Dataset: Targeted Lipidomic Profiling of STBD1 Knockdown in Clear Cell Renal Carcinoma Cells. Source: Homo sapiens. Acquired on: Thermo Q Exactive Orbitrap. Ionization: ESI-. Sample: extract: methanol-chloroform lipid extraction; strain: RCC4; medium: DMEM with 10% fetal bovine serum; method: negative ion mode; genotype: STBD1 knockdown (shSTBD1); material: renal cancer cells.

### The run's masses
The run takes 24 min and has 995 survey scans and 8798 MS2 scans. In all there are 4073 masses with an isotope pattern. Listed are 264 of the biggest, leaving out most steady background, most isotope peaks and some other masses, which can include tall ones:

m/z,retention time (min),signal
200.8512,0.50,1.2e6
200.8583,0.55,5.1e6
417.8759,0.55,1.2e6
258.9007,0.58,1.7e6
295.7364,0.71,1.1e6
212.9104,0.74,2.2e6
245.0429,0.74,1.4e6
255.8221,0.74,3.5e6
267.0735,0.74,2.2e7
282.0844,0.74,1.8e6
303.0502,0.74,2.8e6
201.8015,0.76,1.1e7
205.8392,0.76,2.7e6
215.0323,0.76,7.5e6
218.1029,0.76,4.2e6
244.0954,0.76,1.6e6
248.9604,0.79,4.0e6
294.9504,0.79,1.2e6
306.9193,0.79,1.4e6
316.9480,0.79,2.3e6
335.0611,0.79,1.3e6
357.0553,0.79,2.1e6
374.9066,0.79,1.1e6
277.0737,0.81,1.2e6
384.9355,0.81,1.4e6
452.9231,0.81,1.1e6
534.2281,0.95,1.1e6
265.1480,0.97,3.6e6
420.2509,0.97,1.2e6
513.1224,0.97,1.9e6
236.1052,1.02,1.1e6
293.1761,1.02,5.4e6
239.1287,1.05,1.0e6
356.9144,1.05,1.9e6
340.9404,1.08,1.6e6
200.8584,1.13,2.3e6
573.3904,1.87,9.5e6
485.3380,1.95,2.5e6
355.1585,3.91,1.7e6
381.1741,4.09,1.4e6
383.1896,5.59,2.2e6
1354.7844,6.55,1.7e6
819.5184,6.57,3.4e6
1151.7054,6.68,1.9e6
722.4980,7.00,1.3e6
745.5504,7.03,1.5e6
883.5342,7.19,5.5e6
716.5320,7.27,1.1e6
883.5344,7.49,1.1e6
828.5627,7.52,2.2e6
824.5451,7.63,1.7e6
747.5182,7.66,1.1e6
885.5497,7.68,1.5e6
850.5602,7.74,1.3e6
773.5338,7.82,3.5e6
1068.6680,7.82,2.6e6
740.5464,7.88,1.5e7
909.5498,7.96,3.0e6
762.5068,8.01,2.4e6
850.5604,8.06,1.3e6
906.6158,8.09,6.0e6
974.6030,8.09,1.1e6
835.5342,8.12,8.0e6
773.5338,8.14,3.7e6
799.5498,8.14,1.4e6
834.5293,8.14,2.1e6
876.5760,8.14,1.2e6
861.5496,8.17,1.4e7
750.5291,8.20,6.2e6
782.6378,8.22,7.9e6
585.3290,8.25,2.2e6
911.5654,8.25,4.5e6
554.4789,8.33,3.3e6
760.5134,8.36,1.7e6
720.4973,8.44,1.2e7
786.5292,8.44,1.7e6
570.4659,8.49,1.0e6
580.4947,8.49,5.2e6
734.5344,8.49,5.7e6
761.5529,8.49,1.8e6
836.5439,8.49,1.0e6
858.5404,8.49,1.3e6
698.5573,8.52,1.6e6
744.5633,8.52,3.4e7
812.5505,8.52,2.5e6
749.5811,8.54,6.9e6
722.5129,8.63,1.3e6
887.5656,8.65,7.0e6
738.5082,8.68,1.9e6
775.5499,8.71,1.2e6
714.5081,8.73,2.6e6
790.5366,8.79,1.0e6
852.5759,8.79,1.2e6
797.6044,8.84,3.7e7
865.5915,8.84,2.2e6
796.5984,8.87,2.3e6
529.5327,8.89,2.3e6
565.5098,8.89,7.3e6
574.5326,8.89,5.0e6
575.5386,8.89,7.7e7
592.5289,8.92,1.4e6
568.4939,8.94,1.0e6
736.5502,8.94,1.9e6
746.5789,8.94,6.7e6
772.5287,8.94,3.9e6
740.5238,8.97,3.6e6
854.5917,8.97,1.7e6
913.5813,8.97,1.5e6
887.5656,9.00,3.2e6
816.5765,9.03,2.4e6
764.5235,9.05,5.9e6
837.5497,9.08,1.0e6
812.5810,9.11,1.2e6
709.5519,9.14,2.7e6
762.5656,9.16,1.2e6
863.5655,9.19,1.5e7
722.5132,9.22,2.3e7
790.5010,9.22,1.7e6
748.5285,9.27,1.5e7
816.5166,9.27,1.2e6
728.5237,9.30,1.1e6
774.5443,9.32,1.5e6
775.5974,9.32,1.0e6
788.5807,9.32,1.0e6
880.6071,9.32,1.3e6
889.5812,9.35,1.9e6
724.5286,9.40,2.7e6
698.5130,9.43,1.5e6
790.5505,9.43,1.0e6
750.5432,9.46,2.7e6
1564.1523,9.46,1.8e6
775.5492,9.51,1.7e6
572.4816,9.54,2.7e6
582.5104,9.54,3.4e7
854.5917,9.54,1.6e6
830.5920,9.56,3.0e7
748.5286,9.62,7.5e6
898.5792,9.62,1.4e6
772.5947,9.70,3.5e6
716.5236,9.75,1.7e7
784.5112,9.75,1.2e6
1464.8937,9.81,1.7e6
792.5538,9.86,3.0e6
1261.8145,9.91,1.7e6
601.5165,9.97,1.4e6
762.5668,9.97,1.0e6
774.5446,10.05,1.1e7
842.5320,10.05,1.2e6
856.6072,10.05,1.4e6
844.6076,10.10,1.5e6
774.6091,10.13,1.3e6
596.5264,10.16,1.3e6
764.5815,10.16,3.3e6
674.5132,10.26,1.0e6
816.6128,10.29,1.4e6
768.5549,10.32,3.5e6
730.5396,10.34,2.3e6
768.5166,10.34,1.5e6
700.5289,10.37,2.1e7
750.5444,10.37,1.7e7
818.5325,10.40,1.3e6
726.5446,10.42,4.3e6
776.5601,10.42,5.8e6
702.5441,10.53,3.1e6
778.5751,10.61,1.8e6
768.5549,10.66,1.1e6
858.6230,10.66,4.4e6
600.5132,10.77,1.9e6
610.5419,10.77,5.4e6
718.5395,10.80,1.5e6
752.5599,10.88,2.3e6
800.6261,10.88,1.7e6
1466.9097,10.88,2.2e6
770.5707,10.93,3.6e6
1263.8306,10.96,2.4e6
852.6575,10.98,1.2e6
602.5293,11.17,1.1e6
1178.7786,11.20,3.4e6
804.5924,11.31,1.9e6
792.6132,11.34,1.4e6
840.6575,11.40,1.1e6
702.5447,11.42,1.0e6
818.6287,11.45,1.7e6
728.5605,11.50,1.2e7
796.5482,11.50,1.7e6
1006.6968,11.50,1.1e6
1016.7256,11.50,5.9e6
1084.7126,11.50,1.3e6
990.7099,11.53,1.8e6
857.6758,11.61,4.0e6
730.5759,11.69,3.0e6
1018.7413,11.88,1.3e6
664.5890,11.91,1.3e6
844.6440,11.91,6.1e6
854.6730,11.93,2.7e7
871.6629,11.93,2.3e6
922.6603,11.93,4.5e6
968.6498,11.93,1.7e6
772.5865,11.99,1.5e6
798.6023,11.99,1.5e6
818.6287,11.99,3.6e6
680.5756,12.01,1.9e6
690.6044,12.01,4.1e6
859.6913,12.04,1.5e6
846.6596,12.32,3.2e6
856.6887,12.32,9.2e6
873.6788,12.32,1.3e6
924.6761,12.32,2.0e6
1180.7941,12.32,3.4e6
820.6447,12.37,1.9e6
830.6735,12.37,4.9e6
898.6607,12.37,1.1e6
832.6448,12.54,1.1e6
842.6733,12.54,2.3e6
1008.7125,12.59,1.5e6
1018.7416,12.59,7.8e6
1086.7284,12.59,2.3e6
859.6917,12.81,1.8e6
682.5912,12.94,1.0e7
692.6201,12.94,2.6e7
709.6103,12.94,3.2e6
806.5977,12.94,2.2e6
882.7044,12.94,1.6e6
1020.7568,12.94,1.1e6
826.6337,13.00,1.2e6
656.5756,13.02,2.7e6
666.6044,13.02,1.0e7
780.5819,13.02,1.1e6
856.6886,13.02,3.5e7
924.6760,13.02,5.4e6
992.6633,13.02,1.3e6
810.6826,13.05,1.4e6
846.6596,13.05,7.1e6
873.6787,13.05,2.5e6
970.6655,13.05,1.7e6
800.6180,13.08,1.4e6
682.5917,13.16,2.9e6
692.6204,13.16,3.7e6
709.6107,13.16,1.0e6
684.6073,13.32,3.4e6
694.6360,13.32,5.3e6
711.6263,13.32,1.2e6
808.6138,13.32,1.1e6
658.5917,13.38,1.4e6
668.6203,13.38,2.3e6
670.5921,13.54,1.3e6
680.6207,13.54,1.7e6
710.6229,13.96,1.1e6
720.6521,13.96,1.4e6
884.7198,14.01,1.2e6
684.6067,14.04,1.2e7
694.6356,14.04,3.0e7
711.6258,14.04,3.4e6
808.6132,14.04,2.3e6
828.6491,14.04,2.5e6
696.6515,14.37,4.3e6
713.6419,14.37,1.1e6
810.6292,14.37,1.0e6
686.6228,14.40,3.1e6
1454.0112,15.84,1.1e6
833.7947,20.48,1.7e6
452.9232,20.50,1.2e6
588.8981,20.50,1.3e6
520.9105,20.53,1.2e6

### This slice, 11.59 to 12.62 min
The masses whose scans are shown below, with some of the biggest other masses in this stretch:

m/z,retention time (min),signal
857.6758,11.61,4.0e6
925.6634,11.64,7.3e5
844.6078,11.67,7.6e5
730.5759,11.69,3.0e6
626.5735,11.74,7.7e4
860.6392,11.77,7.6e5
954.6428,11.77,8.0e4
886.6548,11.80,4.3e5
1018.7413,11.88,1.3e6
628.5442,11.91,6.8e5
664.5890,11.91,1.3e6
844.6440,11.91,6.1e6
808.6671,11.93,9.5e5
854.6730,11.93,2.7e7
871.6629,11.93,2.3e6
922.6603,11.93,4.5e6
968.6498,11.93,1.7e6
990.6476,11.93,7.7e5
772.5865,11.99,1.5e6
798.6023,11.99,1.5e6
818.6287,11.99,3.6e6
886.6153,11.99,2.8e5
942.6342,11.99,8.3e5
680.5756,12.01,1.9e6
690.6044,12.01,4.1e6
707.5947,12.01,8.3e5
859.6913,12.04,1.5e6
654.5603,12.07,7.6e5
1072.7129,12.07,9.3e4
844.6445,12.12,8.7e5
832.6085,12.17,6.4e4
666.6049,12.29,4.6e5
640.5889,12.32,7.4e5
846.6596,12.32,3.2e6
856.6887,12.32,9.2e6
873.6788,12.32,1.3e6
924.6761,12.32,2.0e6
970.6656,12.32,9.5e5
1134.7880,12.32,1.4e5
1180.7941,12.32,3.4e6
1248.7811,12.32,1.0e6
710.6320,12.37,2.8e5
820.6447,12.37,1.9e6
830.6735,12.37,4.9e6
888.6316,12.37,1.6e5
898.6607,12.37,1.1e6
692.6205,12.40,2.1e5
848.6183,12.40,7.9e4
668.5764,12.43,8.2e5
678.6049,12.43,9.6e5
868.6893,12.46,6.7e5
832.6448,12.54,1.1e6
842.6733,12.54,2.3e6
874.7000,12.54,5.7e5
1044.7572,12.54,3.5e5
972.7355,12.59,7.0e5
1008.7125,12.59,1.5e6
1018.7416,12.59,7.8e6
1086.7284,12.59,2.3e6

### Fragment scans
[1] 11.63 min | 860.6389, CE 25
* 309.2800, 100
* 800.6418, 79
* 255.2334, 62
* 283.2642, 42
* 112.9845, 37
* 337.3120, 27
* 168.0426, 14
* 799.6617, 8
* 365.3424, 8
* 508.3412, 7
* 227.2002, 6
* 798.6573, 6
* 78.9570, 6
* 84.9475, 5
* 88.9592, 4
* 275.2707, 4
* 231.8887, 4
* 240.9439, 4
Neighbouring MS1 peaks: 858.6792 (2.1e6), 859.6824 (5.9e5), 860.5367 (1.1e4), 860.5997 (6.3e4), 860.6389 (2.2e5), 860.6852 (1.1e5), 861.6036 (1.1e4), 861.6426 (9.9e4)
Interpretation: Likely formula C46H90NO8P ([M+HCOO]-, ion C47H91NO10P-). Estimated probability 0.97.
Fragment ions: 168.0426: C4H11NO4P-; 255.2334: C16H31O2-; 283.2642: C18H35O2-; 309.2800: C20H37O2-; 337.3120: C22H41O2-; 365.3424: C24H45O2-; 508.3412: C25H51NO7P-

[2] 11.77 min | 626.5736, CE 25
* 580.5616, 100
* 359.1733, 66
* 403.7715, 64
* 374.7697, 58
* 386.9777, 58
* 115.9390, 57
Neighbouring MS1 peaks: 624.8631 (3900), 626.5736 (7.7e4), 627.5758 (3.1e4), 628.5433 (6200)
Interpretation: Ion formula probably C38H76NO5-. Much of the strong signal is not assigned to this ion.

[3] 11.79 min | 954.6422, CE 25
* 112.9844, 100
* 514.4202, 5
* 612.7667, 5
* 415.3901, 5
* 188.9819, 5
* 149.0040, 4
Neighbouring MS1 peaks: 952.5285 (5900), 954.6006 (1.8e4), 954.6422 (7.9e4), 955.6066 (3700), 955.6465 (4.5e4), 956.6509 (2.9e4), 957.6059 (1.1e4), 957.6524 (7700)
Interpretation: Ion formula probably C50H94NNaO12P-. This ion alone may not settle the call.

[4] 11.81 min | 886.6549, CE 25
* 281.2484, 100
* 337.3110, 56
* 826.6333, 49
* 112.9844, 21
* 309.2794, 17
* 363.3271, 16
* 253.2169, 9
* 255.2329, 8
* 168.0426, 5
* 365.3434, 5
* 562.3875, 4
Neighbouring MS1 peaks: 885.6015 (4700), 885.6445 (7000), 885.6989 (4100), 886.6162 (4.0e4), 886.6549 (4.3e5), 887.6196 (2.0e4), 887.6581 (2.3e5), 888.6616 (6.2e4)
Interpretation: phosphatidylcholine; PC 18:1_22:1; C48H92NO8P; [M+HCOO]-.
Fragment ions: 168.0426: C4H11NO4P-; 253.2169: C16H29O2-; 255.2329: C16H31O2-; 281.2484: C18H33O2-; 309.2794: C20H37O2-; 337.3110: C22H41O2-; 363.3271: C24H43O2-; 562.3875: C29H57NO7P-; 826.6333: C47H89NO8P-

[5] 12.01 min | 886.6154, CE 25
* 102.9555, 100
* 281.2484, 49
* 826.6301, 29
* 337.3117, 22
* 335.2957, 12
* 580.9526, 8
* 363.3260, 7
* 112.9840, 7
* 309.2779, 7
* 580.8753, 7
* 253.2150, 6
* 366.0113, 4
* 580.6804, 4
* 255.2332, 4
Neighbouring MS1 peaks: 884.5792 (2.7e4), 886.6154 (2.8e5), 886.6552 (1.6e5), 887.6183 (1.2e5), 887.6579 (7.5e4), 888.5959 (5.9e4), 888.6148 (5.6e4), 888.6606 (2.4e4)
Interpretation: Ion formula probably C46H90NNaO11P-. This ion alone may not settle the call. Estimated probability 0.69.
Fragment ions: 253.2150: C14H30NaO2-; 255.2332: C16H31O2-; 281.2484: C18H33O2-; 309.2779: C18H38NaO2-; 335.2957: C22H39O2-; 337.3117: C22H41O2-; 363.3260: C24H43O2-

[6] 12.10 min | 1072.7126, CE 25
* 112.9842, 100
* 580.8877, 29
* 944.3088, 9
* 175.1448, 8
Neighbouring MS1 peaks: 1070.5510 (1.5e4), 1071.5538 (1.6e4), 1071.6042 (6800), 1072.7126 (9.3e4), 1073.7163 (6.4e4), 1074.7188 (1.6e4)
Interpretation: Ion formula probably C55H103NNaO17-. This ion alone may not settle the call.

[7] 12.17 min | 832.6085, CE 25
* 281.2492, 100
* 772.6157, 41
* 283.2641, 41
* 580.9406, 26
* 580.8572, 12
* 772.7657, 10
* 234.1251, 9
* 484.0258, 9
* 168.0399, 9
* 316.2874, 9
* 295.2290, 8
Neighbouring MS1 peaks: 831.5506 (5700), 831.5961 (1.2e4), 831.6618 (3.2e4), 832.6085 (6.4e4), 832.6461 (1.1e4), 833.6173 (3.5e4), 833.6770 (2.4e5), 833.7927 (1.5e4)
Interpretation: A weak lead: PC 36:1, C44H86NO8P, [M+HCOO]-. This scan alone may not settle the call. Estimated probability 0.59.
Fragment ions: 281.2492: C18H33O2-; 283.2641: C18H35O2-

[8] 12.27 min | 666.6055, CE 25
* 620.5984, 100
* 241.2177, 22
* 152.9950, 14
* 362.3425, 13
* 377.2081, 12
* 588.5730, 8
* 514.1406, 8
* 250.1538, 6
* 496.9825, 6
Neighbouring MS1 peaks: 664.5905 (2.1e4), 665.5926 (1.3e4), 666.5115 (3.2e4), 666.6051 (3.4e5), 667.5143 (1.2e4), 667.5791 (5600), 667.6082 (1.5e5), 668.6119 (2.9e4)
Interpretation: The ion is C41H80NO5-. Estimated probability 0.99.
Fragment ions: 241.2177: C15H29O2-; 362.3425: C24H44NO-; 588.5730: C39H74NO2-; 620.5984: C40H78NO3-

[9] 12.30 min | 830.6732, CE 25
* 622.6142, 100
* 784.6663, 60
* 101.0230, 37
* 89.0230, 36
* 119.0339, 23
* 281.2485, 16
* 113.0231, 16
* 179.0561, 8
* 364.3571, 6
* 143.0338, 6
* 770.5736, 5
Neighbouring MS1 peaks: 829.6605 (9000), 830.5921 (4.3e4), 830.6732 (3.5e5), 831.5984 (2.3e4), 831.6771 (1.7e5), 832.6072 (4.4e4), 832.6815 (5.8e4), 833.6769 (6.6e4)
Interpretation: The ion is C47H92NO10-. Estimated probability 0.99. Likely class: Sphingolipids.
Fragment ions: 179.0561: C6H11O6-; 281.2485: C18H33O2-; 622.6142: C40H80NO3-; 784.6663: C46H90NO8-

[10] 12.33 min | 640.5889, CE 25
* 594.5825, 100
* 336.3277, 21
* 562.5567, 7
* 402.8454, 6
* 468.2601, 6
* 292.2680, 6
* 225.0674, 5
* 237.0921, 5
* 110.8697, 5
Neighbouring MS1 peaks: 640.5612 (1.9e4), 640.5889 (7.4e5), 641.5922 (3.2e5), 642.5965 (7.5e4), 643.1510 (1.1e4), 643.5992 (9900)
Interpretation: The ion is C39H78NO5-. Estimated probability 1.00.
Fragment ions: 336.3277: C22H42NO-; 562.5567: C37H72NO2-; 594.5825: C38H76NO3-

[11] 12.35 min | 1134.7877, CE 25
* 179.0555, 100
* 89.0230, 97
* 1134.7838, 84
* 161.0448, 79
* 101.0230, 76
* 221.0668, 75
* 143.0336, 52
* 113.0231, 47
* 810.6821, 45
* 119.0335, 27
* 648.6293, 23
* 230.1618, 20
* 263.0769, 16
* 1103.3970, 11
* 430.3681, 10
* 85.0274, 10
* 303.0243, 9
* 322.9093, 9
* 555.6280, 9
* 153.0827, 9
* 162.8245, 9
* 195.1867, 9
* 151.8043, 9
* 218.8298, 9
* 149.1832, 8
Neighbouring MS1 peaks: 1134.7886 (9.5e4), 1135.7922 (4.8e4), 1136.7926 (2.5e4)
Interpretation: Tentatively CCCCCCCCCCCCCC=CC(O)C(COC1OC(COC2OC(CO)C(OC3OC(CO)C(O)C(O)C3O)C(O)C2O)C(O)C(O)C1O)NC(=O)CCCCCCCCCCCCCCCCCCCCCCC or a related isomer (C60H113NO18, [M-H]-). Estimated probability 0.52. Likely class: Sphingolipids. This ion alone may not settle the call.
Fragment ions: 161.0448: C6H9O5-; 179.0555: C6H11O6-; 221.0668: C8H13O7-; 263.0769: C10H15O8-; 430.3681: C28H48NO2-; 648.6293: C42H82NO3-; 810.6821: C48H92NO8-; 1134.7838: precursor

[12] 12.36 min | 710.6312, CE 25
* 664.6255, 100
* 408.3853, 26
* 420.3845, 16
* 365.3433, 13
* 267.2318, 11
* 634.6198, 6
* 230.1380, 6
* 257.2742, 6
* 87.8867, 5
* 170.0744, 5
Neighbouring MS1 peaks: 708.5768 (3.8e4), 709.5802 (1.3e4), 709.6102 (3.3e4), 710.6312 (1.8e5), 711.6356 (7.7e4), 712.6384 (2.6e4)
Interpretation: The ion is C43H84NO6-. Estimated probability 1.00. Likely class: Sphingolipids.
Fragment ions: 267.2318: C17H31O2-; 365.3433: C24H45O2-; 408.3853: C26H50NO2-; 420.3845: C27H50NO2-; 664.6255: C42H82NO4-

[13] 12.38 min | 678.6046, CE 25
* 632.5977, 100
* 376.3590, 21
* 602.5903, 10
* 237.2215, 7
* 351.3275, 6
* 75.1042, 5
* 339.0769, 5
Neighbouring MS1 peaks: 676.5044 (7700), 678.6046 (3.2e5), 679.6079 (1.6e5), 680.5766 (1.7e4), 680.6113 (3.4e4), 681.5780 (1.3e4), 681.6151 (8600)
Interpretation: The ion is C42H80NO5-. Estimated probability 1.00.
Fragment ions: 237.2215: C16H29O-; 351.3275: C23H43O2-; 376.3590: C25H46NO-; 632.5977: C41H78NO3-

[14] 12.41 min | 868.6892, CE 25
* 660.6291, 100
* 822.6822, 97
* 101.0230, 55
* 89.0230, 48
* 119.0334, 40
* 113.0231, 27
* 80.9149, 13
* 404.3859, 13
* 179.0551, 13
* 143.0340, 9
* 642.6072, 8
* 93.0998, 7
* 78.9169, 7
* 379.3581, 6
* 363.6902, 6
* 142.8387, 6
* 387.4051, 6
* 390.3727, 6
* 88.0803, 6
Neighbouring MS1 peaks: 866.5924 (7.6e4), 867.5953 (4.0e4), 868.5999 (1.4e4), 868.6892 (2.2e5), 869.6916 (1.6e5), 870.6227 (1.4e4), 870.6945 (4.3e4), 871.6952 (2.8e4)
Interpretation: The ion is C50H94NO10-. Estimated probability 0.99.
Fragment ions: 143.0340: C6H7O4-; 179.0551: C6H11O6-; 379.3581: C25H47O2-; 660.6291: C43H82NO3-; 822.6822: C49H92NO8-

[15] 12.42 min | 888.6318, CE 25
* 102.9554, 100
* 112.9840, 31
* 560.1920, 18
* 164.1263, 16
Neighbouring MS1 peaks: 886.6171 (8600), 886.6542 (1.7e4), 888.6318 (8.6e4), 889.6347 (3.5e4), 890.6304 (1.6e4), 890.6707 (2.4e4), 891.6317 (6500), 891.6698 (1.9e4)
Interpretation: Ion formula probably C46H92NNaO11P-. This ion alone may not settle the call.

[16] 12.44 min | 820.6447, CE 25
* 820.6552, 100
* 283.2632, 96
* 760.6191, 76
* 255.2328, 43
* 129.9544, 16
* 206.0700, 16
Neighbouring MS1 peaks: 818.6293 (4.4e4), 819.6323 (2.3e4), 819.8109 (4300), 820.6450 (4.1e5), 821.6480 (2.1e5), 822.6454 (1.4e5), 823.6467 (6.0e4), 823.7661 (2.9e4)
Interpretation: Comes out with scan 9, and together they fit one molecule, C46H91NO8, as [M+HCOO]- there and [M+Cl]- here. Without that clue: A weak lead: PC O-36:0, C44H90NO7P, [M+HCOO]-. Estimated probability 0.52.
Fragment ions: 255.2328: C16H31O2-; 283.2632: C18H35O2-

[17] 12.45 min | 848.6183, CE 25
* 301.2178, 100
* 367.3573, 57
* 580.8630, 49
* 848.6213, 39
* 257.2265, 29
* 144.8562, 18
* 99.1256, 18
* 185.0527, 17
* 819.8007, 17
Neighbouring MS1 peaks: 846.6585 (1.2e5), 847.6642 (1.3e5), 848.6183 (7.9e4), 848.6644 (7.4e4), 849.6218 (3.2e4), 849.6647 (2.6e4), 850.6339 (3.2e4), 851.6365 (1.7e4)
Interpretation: A weak lead: PE 44:5, C49H88NO8P, [M-H]-. Estimated probability 0.61.
Fragment ions: 257.2265: C19H29-; 301.2178: C20H29O2-; 367.3573: C24H47O2-; 848.6213: precursor

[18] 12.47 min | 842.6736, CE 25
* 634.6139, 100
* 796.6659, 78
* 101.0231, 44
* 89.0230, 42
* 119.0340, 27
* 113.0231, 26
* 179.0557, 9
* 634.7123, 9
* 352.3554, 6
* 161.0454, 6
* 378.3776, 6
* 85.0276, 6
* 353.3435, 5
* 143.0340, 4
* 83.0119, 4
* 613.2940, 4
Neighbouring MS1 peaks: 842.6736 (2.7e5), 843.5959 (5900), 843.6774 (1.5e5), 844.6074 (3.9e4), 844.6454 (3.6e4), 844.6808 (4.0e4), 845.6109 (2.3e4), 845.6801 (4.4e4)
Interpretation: The ion is C48H92NO10-. Estimated probability 0.99.
Fragment ions: 119.0340: C4H7O4-; 143.0340: C6H7O4-; 161.0454: C6H9O5-; 179.0557: C6H11O6-; 634.6139: C41H80NO3-; 796.6659: C47H90NO8-

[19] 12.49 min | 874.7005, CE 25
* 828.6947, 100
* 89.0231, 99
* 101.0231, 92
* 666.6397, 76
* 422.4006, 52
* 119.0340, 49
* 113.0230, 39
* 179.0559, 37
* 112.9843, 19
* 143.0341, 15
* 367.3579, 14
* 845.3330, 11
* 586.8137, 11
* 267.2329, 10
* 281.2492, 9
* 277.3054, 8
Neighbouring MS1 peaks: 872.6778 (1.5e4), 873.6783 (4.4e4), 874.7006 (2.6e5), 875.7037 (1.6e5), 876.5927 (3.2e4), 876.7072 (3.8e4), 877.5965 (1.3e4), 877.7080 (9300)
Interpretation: The ion is C49H96NO11-. Estimated probability 0.92.
Fragment ions: 119.0340: C4H7O4-; 143.0341: C6H7O4-; 179.0559: C6H11O6-; 267.2329: C17H31O2-; 281.2492: C18H33O2-; 367.3579: C24H47O2-; 422.4006: C27H52NO2-; 666.6397: C42H84NO4-; 828.6947: C48H94NO9-

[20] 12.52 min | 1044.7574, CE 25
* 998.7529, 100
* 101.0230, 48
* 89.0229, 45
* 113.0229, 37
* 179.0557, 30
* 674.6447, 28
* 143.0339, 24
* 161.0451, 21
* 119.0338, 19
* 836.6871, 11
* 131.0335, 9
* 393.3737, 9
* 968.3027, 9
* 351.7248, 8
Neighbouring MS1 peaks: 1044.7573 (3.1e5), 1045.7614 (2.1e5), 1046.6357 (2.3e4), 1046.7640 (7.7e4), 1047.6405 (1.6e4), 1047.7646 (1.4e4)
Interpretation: The ion is C57H106NO15-. Estimated probability 0.97. Likely class: Sphingolipids.
Fragment ions: 143.0339: C6H7O4-; 161.0451: C6H9O5-; 179.0557: C6H11O6-; 393.3737: C26H49O2-; 674.6447: C44H84NO3-; 836.6871: C54H92O6-•; 998.7529: C56H104NO13-

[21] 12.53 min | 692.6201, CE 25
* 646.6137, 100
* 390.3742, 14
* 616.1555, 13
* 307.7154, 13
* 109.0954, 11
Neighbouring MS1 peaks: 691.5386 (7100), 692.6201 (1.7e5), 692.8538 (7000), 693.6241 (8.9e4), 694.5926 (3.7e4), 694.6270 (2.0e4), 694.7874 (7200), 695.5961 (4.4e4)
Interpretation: The ion is C43H82NO5-. Estimated probability 0.99.
Fragment ions: 390.3742: C26H48NO-; 646.6137: C42H80NO3-

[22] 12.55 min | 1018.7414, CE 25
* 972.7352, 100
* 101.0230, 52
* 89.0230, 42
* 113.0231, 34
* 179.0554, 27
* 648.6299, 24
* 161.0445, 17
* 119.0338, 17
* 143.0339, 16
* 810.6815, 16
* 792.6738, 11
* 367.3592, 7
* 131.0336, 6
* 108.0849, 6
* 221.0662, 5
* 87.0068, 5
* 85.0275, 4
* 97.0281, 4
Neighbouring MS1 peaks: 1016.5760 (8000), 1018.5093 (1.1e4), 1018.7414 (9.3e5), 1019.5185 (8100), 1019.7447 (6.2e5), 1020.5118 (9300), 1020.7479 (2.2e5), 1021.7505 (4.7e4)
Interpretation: The ion is C55H104NO15-. Estimated probability 0.99.
Fragment ions: 143.0339: C6H7O4-; 161.0445: C6H9O5-; 179.0554: C6H11O6-; 221.0662: C8H13O7-; 648.6299: C42H82NO3-; 792.6738: C48H90NO7-; 810.6815: C48H92NO8-; 972.7352: C54H102NO13-

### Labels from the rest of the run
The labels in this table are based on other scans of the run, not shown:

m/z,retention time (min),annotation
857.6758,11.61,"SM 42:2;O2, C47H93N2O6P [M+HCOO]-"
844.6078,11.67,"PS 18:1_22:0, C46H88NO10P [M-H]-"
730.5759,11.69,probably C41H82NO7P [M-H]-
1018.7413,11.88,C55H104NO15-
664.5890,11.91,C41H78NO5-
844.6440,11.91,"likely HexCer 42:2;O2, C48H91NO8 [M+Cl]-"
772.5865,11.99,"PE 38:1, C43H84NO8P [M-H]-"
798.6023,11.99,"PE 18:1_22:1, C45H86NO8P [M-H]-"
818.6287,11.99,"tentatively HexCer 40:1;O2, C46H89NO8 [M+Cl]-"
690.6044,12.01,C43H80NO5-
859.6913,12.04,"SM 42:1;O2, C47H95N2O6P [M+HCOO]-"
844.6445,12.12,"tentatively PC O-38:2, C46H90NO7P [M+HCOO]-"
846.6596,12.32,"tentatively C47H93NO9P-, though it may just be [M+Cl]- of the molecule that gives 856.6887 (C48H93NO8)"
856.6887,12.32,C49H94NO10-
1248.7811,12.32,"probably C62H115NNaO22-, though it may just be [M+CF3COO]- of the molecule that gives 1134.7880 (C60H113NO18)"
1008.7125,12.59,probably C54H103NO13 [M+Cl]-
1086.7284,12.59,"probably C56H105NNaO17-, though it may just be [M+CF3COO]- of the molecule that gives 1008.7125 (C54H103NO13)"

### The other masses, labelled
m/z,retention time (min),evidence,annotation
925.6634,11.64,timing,probably [M+HCOO+HCOONa]- of the molecule that gives 857.6758 (SM 42:2;O2)
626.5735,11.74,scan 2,tentatively C38H76NO5- (the spectrum may be mixed)
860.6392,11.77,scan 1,probably C46H90NO8P [M+HCOO]-
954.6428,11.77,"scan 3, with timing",probably [M+HCOO+HCOONa]- of the molecule that gives 886.6548 (PC 18:1_22:1)
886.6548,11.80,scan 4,"PC 18:1_22:1, C48H92NO8P [M+HCOO]-"
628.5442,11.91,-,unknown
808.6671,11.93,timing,probably [M-H]- of the molecule that gives 844.6440 (likely HexCer 42:2;O2)
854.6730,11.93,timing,probably [M+HCOO]- of the molecule that gives 844.6440 (likely HexCer 42:2;O2)
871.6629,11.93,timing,probably [M+NO3]- of the molecule that gives 844.6440 (likely HexCer 42:2;O2)
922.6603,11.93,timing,probably [M+CF3COO]- of the molecule that gives 844.6440 (likely HexCer 42:2;O2)
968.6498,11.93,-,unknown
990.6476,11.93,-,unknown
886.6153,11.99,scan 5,tentatively C46H90NNaO11P-
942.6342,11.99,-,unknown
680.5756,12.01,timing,probably [M+Cl]- of the molecule that gives 690.6044 (C42H79NO3)
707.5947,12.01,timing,probably [M+NO3]- of the molecule that gives 690.6044 (C42H79NO3)
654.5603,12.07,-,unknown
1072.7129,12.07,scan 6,tentatively C55H103NNaO17-
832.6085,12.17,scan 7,"tentatively PC 36:1, C44H86NO8P [M+HCOO]-"
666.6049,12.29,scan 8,C41H80NO5-
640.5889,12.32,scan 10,C39H78NO5-
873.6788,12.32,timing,probably [M+NO3]- of the molecule that gives 856.6887 (C48H93NO8)
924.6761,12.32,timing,probably [M+HCOO+HCOONa]- of the molecule that gives 856.6887 (C48H93NO8)
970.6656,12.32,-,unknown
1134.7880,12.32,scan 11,"tentatively CCCCCCCCCCCCCC=CC(O)C(COC1OC(COC2OC(CO)C(OC3OC(CO)C(O)C(O)C3O)C(O)C2O)C(O)C(O)C1O)NC(=O)CCCCCCCCCCCCCCCCCCCCCCC or an isomer, C60H113NO18 [M-H]-"
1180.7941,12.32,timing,probably [M+HCOO]- of the molecule that gives 1134.7880 (C60H113NO18)
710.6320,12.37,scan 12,C43H84NO6-
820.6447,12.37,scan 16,"tentatively PC O-36:0, C44H90NO7P [M+HCOO]-"
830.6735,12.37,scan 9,"C47H92NO10-, which with 898.6607 fits [M+HCOO]- of C46H91NO8"
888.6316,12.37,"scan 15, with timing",probably [M+HCOO+HCOONa]- of the molecule that gives 820.6447 (tentatively PC O-36:0)
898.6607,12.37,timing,probably [M+HCOO+HCOONa]- of the molecule that gives 830.6735 (C46H91NO8)
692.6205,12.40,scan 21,C43H82NO5-
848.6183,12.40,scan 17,"tentatively PE 44:5, C49H88NO8P [M-H]-"
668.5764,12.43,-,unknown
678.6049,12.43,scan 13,C42H80NO5-
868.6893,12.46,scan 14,C50H94NO10-
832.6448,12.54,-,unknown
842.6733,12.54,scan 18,C48H92NO10-
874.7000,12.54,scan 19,C49H96NO11-
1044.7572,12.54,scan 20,C57H106NO15-
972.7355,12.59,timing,probably [M-H]- of the molecule that gives 1008.7125 (C54H103NO13)
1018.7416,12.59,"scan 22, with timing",probably [M+HCOO]- of the molecule that gives 1008.7125 (C54H103NO13)

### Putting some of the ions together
- At 11.61 min, 2 masses probably come from one molecule, SM 42:2;O2 (C47H93N2O6P): 857.6758 [M+HCOO]- and 925.6634 [M+HCOO+HCOONa]-.
- At 11.80 min, 2 masses probably come from one molecule, PC 18:1_22:1 (C48H92NO8P): 886.6548 [M+HCOO]- and 954.6428 [M+HCOO+HCOONa]-.
- At 11.91 min, 5 masses probably come from one molecule, likely HexCer 42:2;O2 (C48H91NO8): 844.6440 [M+Cl]-, 808.6671 [M-H]-, 854.6730 [M+HCOO]-, 871.6629 [M+NO3]- and 922.6603 [M+CF3COO]-.
- At 12.01 min, 3 masses probably come from one molecule, C42H79NO3: 690.6044 [M+HCOO]-, 680.5756 [M+Cl]- and 707.5947 [M+NO3]-.
- At 12.32 min, 2 masses probably come from one molecule, tentatively CCCCCCCCCCCCCC=CC(O)C(COC1OC(COC2OC(CO)C(OC3OC(CO)C(O)C(O)C3O)C(O)C2O)C(O)C(O)C1O)NC(=O)CCCCCCCCCCCCCCCCCCCCCCC or an isomer (C60H113NO18): 1134.7880 [M-H]- and 1180.7941 [M+HCOO]-.
- At 12.32 min, 3 masses probably come from one molecule, C48H93NO8: 856.6887 [M+HCOO]-, 873.6788 [M+NO3]- and 924.6761 [M+HCOO+HCOONa]-.
- At 12.37 min, 2 masses probably come from one molecule, tentatively PC O-36:0 (C44H90NO7P): 820.6447 [M+HCOO]- and 888.6316 [M+HCOO+HCOONa]-.
- At 12.37 min, 2 masses probably come from one molecule, C46H91NO8: 830.6735 [M+HCOO]- and 898.6607 [M+HCOO+HCOONa]-.
- At 12.59 min, 3 masses probably come from one molecule, C54H103NO13: 1008.7125 [M+Cl]-, 972.7355 [M-H]- and 1018.7416 [M+HCOO]-.